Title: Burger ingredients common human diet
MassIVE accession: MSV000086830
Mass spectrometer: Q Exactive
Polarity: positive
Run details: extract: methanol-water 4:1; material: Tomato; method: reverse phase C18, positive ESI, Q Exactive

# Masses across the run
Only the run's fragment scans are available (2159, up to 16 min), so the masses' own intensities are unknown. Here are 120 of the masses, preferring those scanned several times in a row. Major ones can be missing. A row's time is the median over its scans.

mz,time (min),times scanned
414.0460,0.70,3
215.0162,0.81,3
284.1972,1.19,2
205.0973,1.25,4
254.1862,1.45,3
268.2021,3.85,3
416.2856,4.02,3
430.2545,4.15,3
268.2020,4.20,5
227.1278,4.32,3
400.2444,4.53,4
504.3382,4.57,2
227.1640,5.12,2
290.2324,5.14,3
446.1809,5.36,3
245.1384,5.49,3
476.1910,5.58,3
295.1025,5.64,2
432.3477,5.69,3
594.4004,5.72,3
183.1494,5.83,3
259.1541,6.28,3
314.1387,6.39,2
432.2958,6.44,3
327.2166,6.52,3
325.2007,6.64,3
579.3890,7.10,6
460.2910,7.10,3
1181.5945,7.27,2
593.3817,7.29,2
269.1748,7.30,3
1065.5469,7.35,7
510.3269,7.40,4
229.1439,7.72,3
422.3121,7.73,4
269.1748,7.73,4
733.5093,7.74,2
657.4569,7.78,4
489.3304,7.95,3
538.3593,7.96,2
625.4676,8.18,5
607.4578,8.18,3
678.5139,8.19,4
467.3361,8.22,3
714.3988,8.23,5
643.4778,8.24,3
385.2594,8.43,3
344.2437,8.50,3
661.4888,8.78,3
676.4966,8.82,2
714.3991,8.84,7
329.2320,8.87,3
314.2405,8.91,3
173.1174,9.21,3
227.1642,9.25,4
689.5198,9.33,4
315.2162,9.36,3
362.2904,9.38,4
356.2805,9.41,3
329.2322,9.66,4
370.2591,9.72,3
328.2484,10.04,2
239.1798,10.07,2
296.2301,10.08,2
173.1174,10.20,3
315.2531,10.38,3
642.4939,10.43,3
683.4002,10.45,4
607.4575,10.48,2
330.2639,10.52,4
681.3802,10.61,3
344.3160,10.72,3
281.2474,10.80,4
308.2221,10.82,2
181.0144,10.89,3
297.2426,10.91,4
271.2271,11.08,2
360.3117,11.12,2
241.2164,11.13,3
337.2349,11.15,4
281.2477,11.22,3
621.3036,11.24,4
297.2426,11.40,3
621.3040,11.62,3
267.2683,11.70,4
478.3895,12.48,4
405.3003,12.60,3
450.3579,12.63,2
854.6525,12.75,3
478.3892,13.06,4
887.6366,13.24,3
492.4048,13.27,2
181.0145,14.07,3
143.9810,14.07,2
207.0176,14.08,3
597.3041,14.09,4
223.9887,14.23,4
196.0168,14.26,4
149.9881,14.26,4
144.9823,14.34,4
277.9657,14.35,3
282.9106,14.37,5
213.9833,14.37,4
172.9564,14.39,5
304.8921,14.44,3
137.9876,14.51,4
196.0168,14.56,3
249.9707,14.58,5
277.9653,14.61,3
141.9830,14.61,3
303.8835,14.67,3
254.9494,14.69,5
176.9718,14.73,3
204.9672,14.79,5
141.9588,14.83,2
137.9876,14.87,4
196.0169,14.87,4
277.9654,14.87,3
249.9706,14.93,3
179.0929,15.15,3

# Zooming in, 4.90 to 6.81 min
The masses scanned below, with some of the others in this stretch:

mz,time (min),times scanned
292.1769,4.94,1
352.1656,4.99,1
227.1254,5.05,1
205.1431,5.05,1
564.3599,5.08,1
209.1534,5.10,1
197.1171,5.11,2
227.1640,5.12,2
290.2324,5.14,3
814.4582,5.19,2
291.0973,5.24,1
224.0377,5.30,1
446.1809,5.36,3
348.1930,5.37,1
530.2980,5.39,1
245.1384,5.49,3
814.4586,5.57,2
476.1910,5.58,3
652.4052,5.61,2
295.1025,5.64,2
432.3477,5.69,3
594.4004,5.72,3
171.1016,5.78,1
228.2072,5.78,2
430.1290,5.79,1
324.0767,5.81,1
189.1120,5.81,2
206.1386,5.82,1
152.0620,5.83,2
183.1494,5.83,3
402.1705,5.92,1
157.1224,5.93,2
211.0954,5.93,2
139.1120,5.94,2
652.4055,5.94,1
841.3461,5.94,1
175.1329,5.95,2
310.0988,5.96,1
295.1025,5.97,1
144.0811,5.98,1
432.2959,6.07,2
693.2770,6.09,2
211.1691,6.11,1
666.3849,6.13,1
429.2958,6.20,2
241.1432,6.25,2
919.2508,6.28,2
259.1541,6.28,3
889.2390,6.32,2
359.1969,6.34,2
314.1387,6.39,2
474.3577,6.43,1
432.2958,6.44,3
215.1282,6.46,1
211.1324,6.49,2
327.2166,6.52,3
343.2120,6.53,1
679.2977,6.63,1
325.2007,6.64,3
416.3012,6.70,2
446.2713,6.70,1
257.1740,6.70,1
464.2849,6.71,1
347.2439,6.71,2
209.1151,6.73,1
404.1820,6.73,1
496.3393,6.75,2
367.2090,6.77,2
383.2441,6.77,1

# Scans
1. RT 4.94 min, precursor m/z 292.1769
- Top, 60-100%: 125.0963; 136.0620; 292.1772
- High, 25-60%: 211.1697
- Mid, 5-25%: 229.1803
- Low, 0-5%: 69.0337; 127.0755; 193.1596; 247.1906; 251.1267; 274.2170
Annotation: By mass alone: 136.0620 C5H6N5+, 125.0963 C8H13O+. Commonly read as 136.0620 (protonated adenine), though other structures fit. No formula scored well. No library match.

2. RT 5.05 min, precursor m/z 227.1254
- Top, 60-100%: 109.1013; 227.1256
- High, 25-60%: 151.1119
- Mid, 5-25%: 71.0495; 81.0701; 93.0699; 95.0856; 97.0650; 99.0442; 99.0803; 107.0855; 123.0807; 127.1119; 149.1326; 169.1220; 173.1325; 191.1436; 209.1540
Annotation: Likely formula C10H20O4 ([M+Na]+, ion C10H20NaO4+). Another ion of the same compound would help confirm this. Confidence 0.71.
Annotated peaks:
71.0495 C4H7O+ (loss of C6H13NaO3)
81.0701 C6H9+
93.0699 C7H9+
95.0856 C7H11+
97.0650 C6H9O+
99.0442 C5H7O2+
99.0803 C6H11O+ (loss of C4H9NaO3)
107.0855 C8H11+
109.1013 C8H13+
123.0807 C8H11O+
127.1119 C8H15O+ (loss of C2H5NaO3)
151.1119 C10H15O+
169.1220 C10H17O2+
227.1256 C10H20NaO4+ precursor

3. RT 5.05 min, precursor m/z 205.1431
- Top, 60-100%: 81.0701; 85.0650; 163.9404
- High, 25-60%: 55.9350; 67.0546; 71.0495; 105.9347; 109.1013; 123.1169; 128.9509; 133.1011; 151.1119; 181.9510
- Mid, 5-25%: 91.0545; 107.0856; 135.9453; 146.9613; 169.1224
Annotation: Comes out with scan 2, and the two masses fit one molecule, C10H20O4, as [M+Na]+ there and [M+H]+ here. The ion is then C10H21O4+.
Annotated peaks:
67.0546 C5H7+
71.0495 C4H7O+ (loss of C6H14O3)
81.0701 C6H9+
85.0650 C5H9O+ (loss of C5H12O3)
91.0545 C7H7+
107.0856 C8H11+
109.1013 C8H13+
123.1169 C9H15+
151.1119 C10H15O+ (loss of 3 H2O)
169.1224 C10H17O2+ (loss of 2 H2O)

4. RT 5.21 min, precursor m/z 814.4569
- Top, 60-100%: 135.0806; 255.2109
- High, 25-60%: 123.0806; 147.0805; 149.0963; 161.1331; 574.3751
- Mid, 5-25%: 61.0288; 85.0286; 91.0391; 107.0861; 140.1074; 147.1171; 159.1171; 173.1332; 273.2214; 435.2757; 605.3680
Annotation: By mass alone: 173.1332 C13H17+, 161.1331 C12H17+, 159.1171 C12H15+, 149.0963 C10H13O+, 147.1171 C11H15+, 140.1074 C8H14NO+, 135.0806 C9H11O+, 123.0806 C8H11O+, 107.0861 C8H11+, 91.0391 C3H7O3+, 85.0286 C4H5O2+, 61.0288 C2H5O2+. No formula scored well. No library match.

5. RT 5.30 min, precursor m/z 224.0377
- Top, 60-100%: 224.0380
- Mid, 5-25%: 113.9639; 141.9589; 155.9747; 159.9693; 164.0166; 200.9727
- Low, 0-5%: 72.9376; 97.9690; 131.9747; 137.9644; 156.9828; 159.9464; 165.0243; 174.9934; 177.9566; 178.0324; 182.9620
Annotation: Reads as inorganic or metal-containing ion. Confidence 0.80.

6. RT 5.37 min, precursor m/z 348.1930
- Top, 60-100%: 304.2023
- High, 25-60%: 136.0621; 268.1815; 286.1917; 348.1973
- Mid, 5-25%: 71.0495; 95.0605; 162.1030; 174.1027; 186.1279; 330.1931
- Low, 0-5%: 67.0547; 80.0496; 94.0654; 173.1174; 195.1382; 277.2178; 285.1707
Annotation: By mass alone: 174.1027 C10H12N3+, 162.1030 C9H12N3+, 136.0621 C5H6N5+, 95.0605 C5H7N2+, 71.0495 C4H7O+. Commonly read as 136.0621 (protonated adenine), though other structures fit. No formula scored well. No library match.

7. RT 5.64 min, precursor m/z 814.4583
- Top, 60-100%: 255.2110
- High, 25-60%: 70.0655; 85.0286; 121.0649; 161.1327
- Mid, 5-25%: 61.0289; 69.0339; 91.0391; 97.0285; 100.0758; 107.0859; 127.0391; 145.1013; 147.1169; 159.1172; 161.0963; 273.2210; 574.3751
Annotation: Likely formula C41H67NO15 ([M+H]+, ion C41H68NO15+). Confidence 0.71. Likely class: Steroids and steroid derivatives.
Annotated peaks:
61.0289 C2H5O2+
69.0339 C4H5O+
70.0655 C4H8N+
85.0286 C4H5O2+
91.0391 C3H7O3+
97.0285 C5H5O2+
100.0758 C5H10NO+
107.0859 C8H11+
121.0649 C8H9O+
127.0391 C6H7O3+
145.1013 C11H13+
147.1169 C11H15+
159.1172 C12H15+
161.0963 C11H13O+
161.1327 C12H17+
255.2110 C19H27+
273.2210 C19H29O+
574.3751 C33H52NO7+

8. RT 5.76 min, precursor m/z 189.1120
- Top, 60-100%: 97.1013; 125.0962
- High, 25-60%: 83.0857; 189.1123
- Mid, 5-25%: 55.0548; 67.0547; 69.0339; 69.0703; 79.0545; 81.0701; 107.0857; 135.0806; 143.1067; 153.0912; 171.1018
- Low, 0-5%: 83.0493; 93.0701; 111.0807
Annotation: [M+H]+, C9H16O4, O=C(O)CCCCCCCC(=O)O, Azelaic acid [level 2] Shorthand FA 9:1;O2. Class: Fatty Acyls.
Annotated peaks:
55.0548 C4H7+ (loss of C5H10O4)
67.0547 C5H7+ (loss of C4H10O4)
69.0339 C4H5O+ (loss of C5H12O3)
69.0703 C5H9+ (loss of C4H8O4)
79.0545 C6H7+
81.0701 C6H9+ (loss of C3H8O4)
83.0493 C5H7O+ (loss of C4H10O3)
83.0857 C6H11+ (loss of C3H6O4)
93.0701 C7H9+
97.1013 C7H13+ (loss of C2H4O4)
107.0857 C8H11+
111.0807 C7H11O+ (loss of C2H6O3)
125.0962 C8H13O+ (loss of CH2O2 + H2O)
135.0806 C9H11O+ (loss of 3 H2O)
143.1067 C8H15O2+ (loss of CH2O2)
153.0912 C9H13O2+ (loss of 2 H2O)
171.1018 C9H15O3+ (loss of H2O)
189.1123 C9H17O4+ precursor

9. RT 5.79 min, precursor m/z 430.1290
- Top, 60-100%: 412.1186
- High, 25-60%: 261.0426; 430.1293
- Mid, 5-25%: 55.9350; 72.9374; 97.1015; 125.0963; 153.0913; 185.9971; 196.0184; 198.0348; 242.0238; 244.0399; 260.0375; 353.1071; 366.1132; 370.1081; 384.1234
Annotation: Neutral losses: H2O to 412.1186. By mass alone: 153.0913 C9H13O2+, 125.0963 C8H13O+, 97.1015 C7H13+. No formula scored well. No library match.

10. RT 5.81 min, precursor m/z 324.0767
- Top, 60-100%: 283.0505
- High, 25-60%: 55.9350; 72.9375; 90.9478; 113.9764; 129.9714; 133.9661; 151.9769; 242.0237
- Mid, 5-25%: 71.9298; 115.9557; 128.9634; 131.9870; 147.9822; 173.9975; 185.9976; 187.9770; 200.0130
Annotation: Probably not a sample metabolite as such: iron adduct ion, FeC13H20N2O4+. Confidence 0.87.

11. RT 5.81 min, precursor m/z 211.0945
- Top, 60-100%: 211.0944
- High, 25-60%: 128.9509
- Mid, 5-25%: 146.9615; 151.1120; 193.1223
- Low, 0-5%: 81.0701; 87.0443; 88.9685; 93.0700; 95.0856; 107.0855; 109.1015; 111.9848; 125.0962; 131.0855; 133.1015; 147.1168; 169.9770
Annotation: Ion formula C9H16NaO4+; adduct and structure open. Another ion of the same compound would help confirm this.

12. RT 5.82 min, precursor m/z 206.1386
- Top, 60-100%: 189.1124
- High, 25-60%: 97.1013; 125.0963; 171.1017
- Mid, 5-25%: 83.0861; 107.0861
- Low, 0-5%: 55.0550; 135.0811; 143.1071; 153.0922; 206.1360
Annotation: Elutes with scan 8, and the two masses fit one molecule, C9H16O4, as [M+H]+ there and [M+NH4]+ here. [M+NH4]+ of C9H16O4, probably Azelaic acid, O=C(O)CCCCCCCC(=O)O. Confidence 0.90. Likely class: Fatty Acyls.
Annotated peaks:
83.0861 C6H11+ (loss of C3H9NO4)
97.1013 C7H13+ (loss of C2H7NO4)
107.0861 C8H11+
125.0963 C8H13O+
171.1017 C9H15O3+ (loss of H2O + NH3)
189.1124 C9H17O4+ (loss of NH3)
Candidates for C9H16O4 [M+NH4]+, with the chance of each:
Azelaic acid, O=C(O)CCCCCCCC(=O)O 90%
other 10%

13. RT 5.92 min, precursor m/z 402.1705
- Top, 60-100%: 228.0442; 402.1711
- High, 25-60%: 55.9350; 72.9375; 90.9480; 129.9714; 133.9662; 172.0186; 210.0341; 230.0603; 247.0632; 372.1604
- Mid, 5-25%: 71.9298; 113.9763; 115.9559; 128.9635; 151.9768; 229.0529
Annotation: Probably not a sample metabolite as such: iron adduct ion, FeC18H34O6+. Confidence 0.84.

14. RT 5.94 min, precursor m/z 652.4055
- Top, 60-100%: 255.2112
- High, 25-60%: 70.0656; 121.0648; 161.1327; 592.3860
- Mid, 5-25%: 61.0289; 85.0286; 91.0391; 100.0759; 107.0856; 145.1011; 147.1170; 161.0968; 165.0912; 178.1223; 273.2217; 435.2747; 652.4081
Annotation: Likely formula C35H57NO10 ([M+H]+, ion C35H58NO10+). Confidence 0.75.
Annotated peaks:
61.0289 C2H5O2+
70.0656 C4H8N+
85.0286 C4H5O2+
91.0391 C3H7O3+
100.0759 C5H10NO+
107.0856 C8H11+
121.0648 C8H9O+
145.1011 C11H13+
147.1170 C11H15+
161.0968 C11H13O+
161.1327 C12H17+
165.0912 C10H13O2+
178.1223 C11H16NO+
255.2112 C19H27+
273.2217 C19H29O+
435.2747 C25H39O6+
592.3860 C33H54NO8+ (loss of C2H4O2)
652.4081 C35H58NO10+ precursor

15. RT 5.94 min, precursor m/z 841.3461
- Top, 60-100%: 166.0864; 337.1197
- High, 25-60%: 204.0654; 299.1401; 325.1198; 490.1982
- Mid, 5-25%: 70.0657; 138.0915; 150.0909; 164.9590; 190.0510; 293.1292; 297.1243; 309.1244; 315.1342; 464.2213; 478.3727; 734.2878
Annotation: By mass alone: 138.0915 C8H12NO+, 70.0657 C4H8N+. Commonly read as 70.0657 (proline immonium), though other structures fit. No formula scored well. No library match.

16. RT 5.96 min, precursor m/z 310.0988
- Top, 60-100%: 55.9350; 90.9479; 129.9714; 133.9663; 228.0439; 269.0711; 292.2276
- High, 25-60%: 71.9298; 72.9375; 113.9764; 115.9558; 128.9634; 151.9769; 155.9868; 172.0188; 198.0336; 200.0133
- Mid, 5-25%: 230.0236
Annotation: Probably not a sample metabolite as such: iron adduct ion, FeC13H22N2O3+. Confidence 0.84.

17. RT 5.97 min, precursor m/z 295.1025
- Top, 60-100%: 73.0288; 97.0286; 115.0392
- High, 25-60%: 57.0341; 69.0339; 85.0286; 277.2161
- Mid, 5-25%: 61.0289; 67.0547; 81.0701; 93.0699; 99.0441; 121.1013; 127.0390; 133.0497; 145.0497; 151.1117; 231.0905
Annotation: Tentative composition C11H19O9+. This spectrum alone may not be enough to confirm it. Confidence 0.58.
Annotated peaks:
57.0341 C3H5O+
61.0289 C2H5O2+
67.0547 C5H7+
69.0339 C4H5O+
73.0288 C3H5O2+
81.0701 C6H9+
85.0286 C4H5O2+
93.0699 C7H9+
97.0286 C5H5O2+ (loss of C6H14O7)
99.0441 C5H7O2+ (loss of C6H12O7)
115.0392 C5H7O3+ (loss of C6H12O6)
127.0390 C6H7O3+ (loss of C5H12O6)
133.0497 C5H9O4+ (loss of C6H10O5)
145.0497 C6H9O4+ (loss of C5H10O5)

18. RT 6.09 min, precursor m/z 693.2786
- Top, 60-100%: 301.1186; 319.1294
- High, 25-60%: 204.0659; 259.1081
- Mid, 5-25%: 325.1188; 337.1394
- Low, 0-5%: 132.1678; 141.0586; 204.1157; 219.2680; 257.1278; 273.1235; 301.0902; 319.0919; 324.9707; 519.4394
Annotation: Tentative composition C35H41N4O11+. Confidence 0.74. Likely class: Tetrapyrroles and derivatives.
Annotated peaks:
204.0659 C11H10NO3+
259.1081 C14H15N2O3+
301.1186 C16H17N2O4+
319.0919 C15H15N2O6+
319.1294 C16H19N2O5+
325.1188 C18H17N2O4+
337.1394 C16H21N2O6+

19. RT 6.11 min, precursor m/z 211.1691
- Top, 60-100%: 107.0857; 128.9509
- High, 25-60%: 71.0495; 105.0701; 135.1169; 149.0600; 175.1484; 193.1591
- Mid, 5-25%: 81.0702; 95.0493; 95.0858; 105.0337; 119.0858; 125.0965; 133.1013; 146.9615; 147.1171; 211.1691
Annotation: Likely formula C13H22O2 ([M+H]+, ion C13H23O2+). Confidence 0.88.
Annotated peaks:
71.0495 C4H7O+ (loss of C9H16O)
81.0702 C6H9+ (loss of C7H14O2)
95.0493 C6H7O+ (loss of C7H16O)
95.0858 C7H11+ (loss of C6H12O2)
105.0701 C8H9+
107.0857 C8H11+ (loss of C5H12O2)
125.0965 C8H13O+ (loss of C5H10O)
135.1169 C10H15+ (loss of C3H8O2)
147.1171 C11H15+
175.1484 C13H19+ (loss of 2 H2O)
193.1591 C13H21O+ (loss of H2O)
211.1691 C13H23O2+ precursor
Candidates for C13H22O2 [M+H]+, with the chance of each:
CC(=O)CCC=C(C)CCC(=O)C(C)C (in silico) 9%
C=C1CCC(O)C(C)(C)C1CCC(C)=O 7%
4-(4-hydroxy-2,6,6-trimethylcyclohexen-1-yl)butan-2-one, CC(=O)CCC1=C(C)CC(O)CC1(C)C 4%
other 80%

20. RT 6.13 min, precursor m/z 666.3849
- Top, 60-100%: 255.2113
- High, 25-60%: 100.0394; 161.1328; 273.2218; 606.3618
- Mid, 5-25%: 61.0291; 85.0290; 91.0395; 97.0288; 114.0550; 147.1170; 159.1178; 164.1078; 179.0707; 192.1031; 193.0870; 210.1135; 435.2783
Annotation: Tentative composition C35H56NO11+. Confidence 0.59.
Annotated peaks:
61.0291 C2H5O2+
85.0290 C4H5O2+
91.0395 C3H7O3+
97.0288 C5H5O2+
100.0394 C4H6NO2+
114.0550 C5H8NO2+
147.1170 C11H15+
159.1178 C12H15+
161.1328 C12H17+
164.1078 C10H14NO+
179.0707 C10H11O3+
192.1031 C11H14NO2+
193.0870 C11H13O3+
210.1135 C11H16NO3+
255.2113 C19H27+
273.2218 C19H29O+

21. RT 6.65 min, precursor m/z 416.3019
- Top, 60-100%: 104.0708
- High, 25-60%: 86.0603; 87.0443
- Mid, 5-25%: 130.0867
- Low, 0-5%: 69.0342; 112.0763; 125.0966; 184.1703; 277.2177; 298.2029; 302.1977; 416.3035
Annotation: Likely formula C22H41NO6 ([M+H]+, ion C22H42NO6+). Confidence 0.73.
Annotated peaks:
69.0342 C4H5O+
86.0603 C4H8NO+
87.0443 C4H7O2+
104.0708 C4H10NO2+
112.0763 C6H10NO+
130.0867 C6H12NO2+
416.3035 C22H42NO6+ precursor

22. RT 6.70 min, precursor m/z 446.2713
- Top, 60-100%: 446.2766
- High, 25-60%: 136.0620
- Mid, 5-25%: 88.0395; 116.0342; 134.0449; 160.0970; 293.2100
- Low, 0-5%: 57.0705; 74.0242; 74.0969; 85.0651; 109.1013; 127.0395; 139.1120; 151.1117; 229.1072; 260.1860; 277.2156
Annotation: By mass alone: 160.0970 C7H14NO3+, 151.1117 C10H15O+, 139.1120 C9H15O+, 136.0620 C5H6N5+, 127.0395 C6H7O3+, 116.0342 C4H6NO3+, 109.1013 C8H13+, 88.0395 C3H6NO2+, 85.0651 C5H9O+, 74.0969 C4H12N+, 74.0242 C2H4NO2+, 57.0705 C4H9+. Commonly read as 136.0620 (protonated adenine), though other structures fit. No formula scored well. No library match.

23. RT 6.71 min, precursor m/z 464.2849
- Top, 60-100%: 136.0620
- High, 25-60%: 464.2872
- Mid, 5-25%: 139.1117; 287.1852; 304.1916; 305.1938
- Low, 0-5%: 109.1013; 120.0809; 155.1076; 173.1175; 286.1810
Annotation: Tentative composition C25H39N2O6+. The selected precursor is its M+1 isotope peak.

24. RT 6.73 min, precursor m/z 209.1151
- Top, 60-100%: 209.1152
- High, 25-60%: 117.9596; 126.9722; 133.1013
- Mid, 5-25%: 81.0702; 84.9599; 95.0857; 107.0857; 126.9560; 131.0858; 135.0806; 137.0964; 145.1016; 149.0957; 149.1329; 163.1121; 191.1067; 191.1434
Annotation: Likely formula C10H18O3 ([M+Na]+, ion C10H18NaO3+). Another ion of the same compound would help confirm this. Confidence 0.90.
Annotated peaks:
81.0702 C6H9+ (loss of C4H9NaO3)
95.0857 C7H11+ (loss of C3H7NaO3)
107.0857 C8H11+
131.0858 C10H11+
135.0806 C9H11O+
137.0964 C9H13O+
149.0957 C10H13O+
209.1152 C10H18NaO3+ precursor

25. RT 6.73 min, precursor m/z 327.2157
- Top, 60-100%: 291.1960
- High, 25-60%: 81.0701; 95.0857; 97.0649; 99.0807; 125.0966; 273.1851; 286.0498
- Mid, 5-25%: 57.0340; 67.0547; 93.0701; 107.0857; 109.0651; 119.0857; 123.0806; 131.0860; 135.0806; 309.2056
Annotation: Likely formula C18H30O5 ([M+H]+, ion C18H31O5+). Confidence 0.78.
Annotated peaks:
57.0340 C3H5O+
67.0547 C5H7+
81.0701 C6H9+
93.0701 C7H9+
95.0857 C7H11+
97.0649 C6H9O+
99.0807 C6H11O+
107.0857 C8H11+
109.0651 C7H9O+
119.0857 C9H11+
123.0806 C8H11O+
125.0966 C8H13O+
131.0860 C10H11+
135.0806 C9H11O+ (loss of C9H20O4)
273.1851 C18H25O2+ (loss of 3 H2O)
291.1960 C18H27O3+ (loss of 2 H2O)
309.2056 C18H29O4+ (loss of H2O)

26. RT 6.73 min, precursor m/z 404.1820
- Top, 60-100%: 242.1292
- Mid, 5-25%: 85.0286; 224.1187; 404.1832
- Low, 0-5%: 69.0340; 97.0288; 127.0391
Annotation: Likely formula C20H25N3O6 ([M+H]+, ion C20H26N3O6+). Confidence 0.76.
Annotated peaks:
85.0286 C4H5O2+
97.0288 C5H5O2+
224.1187 C14H14N3+ (loss of C6H12O6)
242.1292 C14H16N3O+ (loss of C6H10O5)
404.1832 C20H26N3O6+ precursor

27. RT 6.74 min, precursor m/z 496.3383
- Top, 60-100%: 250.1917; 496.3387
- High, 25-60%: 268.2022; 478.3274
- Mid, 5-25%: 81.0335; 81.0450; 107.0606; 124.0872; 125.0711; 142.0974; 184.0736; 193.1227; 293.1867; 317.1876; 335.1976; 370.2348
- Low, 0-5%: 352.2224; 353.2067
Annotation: Tentative composition C24H51NO7P+. This scan alone may not settle the call.

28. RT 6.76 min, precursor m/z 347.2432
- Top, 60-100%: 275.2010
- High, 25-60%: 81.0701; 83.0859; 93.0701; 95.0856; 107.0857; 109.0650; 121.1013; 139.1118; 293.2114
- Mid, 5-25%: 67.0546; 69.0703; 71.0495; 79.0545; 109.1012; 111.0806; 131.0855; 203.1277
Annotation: A weak lead: FA 18:1;O4, C18H34O6, [M+H]+. Confidence 0.69.
Annotated peaks:
67.0546 C5H7+
69.0703 C5H9+
71.0495 C4H7O+
79.0545 C6H7+
81.0701 C6H9+
83.0859 C6H11+
93.0701 C7H9+
95.0856 C7H11+
107.0857 C8H11+
109.0650 C7H9O+
109.1012 C8H13+
111.0806 C7H11O+
131.0855 C10H11+
139.1118 C9H15O+
203.1277 C10H19O4+ (loss of C8H16O2)
275.2010 C18H27O2+
293.2114 C18H29O3+ (loss of 3 H2O)

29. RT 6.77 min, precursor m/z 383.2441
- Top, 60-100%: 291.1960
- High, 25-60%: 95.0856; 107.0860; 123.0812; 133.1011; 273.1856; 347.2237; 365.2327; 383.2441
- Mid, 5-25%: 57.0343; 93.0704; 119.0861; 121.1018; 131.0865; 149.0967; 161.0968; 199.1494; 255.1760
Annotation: Tentative composition C21H35O6+. Confidence 0.53.
Annotated peaks:
57.0343 C3H5O+
93.0704 C7H9+
95.0856 C7H11+
107.0860 C8H11+
119.0861 C9H11+
123.0812 C8H11O+
131.0865 C10H11+
149.0967 C10H13O+
161.0968 C11H13O+
199.1494 C15H19+
273.1856 C18H25O2+
291.1960 C18H27O3+ (loss of C3H8O3)
365.2327 C21H33O5+ (loss of H2O)
383.2441 C21H35O6+ precursor

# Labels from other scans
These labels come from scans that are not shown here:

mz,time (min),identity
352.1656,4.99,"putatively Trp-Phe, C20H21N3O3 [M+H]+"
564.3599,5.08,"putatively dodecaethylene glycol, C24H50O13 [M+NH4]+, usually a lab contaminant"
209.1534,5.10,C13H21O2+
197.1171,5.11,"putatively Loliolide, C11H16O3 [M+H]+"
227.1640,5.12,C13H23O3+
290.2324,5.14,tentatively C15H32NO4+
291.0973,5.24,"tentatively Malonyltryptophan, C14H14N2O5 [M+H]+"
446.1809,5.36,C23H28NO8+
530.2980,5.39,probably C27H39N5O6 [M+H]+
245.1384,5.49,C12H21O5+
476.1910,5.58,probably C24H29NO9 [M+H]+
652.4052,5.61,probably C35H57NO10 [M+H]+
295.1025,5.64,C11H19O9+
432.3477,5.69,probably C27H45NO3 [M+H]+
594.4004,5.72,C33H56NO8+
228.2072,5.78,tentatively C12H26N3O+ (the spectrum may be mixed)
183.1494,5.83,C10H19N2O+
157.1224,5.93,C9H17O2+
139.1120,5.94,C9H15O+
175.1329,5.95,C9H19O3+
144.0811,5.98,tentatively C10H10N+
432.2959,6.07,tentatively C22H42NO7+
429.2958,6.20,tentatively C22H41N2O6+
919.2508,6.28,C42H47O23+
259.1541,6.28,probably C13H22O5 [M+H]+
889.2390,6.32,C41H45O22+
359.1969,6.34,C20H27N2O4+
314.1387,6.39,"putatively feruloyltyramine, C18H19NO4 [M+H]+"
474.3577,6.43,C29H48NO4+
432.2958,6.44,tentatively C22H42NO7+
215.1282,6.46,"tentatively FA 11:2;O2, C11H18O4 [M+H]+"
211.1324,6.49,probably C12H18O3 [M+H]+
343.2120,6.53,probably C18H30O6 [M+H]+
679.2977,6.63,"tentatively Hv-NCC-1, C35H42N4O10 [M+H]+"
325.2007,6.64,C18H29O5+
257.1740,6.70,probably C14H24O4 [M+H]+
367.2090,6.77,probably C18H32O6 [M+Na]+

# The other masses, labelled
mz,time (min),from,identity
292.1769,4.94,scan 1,unlabelled
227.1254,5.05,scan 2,probably C10H20O4 [M+Na]+
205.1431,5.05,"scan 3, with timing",probably [M+H]+ of the molecule that gives 227.1254 (C10H20O4)
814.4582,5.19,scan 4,unlabelled
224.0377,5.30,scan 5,probably an inorganic or metal-containing ion
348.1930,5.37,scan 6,unlabelled
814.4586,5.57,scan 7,probably C41H67NO15 [M+H]+
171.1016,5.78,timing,probably [M+H-H2O]+ of the molecule that gives 189.1120 (putatively Azelaic acid)
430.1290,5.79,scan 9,unlabelled
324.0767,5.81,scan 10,probably an iron adduct ion
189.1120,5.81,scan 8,"putatively Azelaic acid, C9H16O4 [M+H]+"
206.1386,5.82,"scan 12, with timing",probably [M+NH4]+ of the molecule that gives 189.1120 (putatively Azelaic acid)
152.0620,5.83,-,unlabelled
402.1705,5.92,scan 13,probably an iron adduct ion
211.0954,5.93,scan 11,probably C9H16NaO4+
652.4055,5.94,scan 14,probably C35H57NO10 [M+H]+
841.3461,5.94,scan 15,unlabelled
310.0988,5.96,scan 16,probably an iron adduct ion
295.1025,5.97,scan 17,tentatively C11H19O9+
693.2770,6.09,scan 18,tentatively C35H41N4O11+
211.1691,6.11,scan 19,probably C13H22O2 [M+H]+
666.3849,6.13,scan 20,tentatively C35H56NO11+
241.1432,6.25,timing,probably [M+H-H2O]+ of the molecule that gives 259.1541 (C13H22O5)
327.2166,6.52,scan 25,probably C18H30O5 [M+H]+
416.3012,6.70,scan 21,probably C22H41NO6 [M+H]+
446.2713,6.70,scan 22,unlabelled
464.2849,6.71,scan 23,perhaps an isotope peak of C25H39N2O6+
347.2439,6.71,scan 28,"tentatively FA 18:1;O4, C18H34O6 [M+H]+"
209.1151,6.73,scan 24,probably C10H18O3 [M+Na]+
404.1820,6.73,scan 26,probably C20H25N3O6 [M+H]+
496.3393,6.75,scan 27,tentatively C24H51NO7P+
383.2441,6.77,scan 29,tentatively C21H35O6+

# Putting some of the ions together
- At 5.05 min, 2 masses probably come from one molecule, C10H20O4: 227.1254 [M+Na]+ and 205.1431 [M+H]+.
- At 5.81 min, 3 masses probably come from one molecule, putatively Azelaic acid (C9H16O4): 189.1120 [M+H]+, 206.1386 [M+NH4]+ and 171.1016 [M+H-H2O]+.
- At 6.28 min, 2 masses probably come from one molecule, C13H22O5: 259.1541 [M+H]+ and 241.1432 [M+H-H2O]+.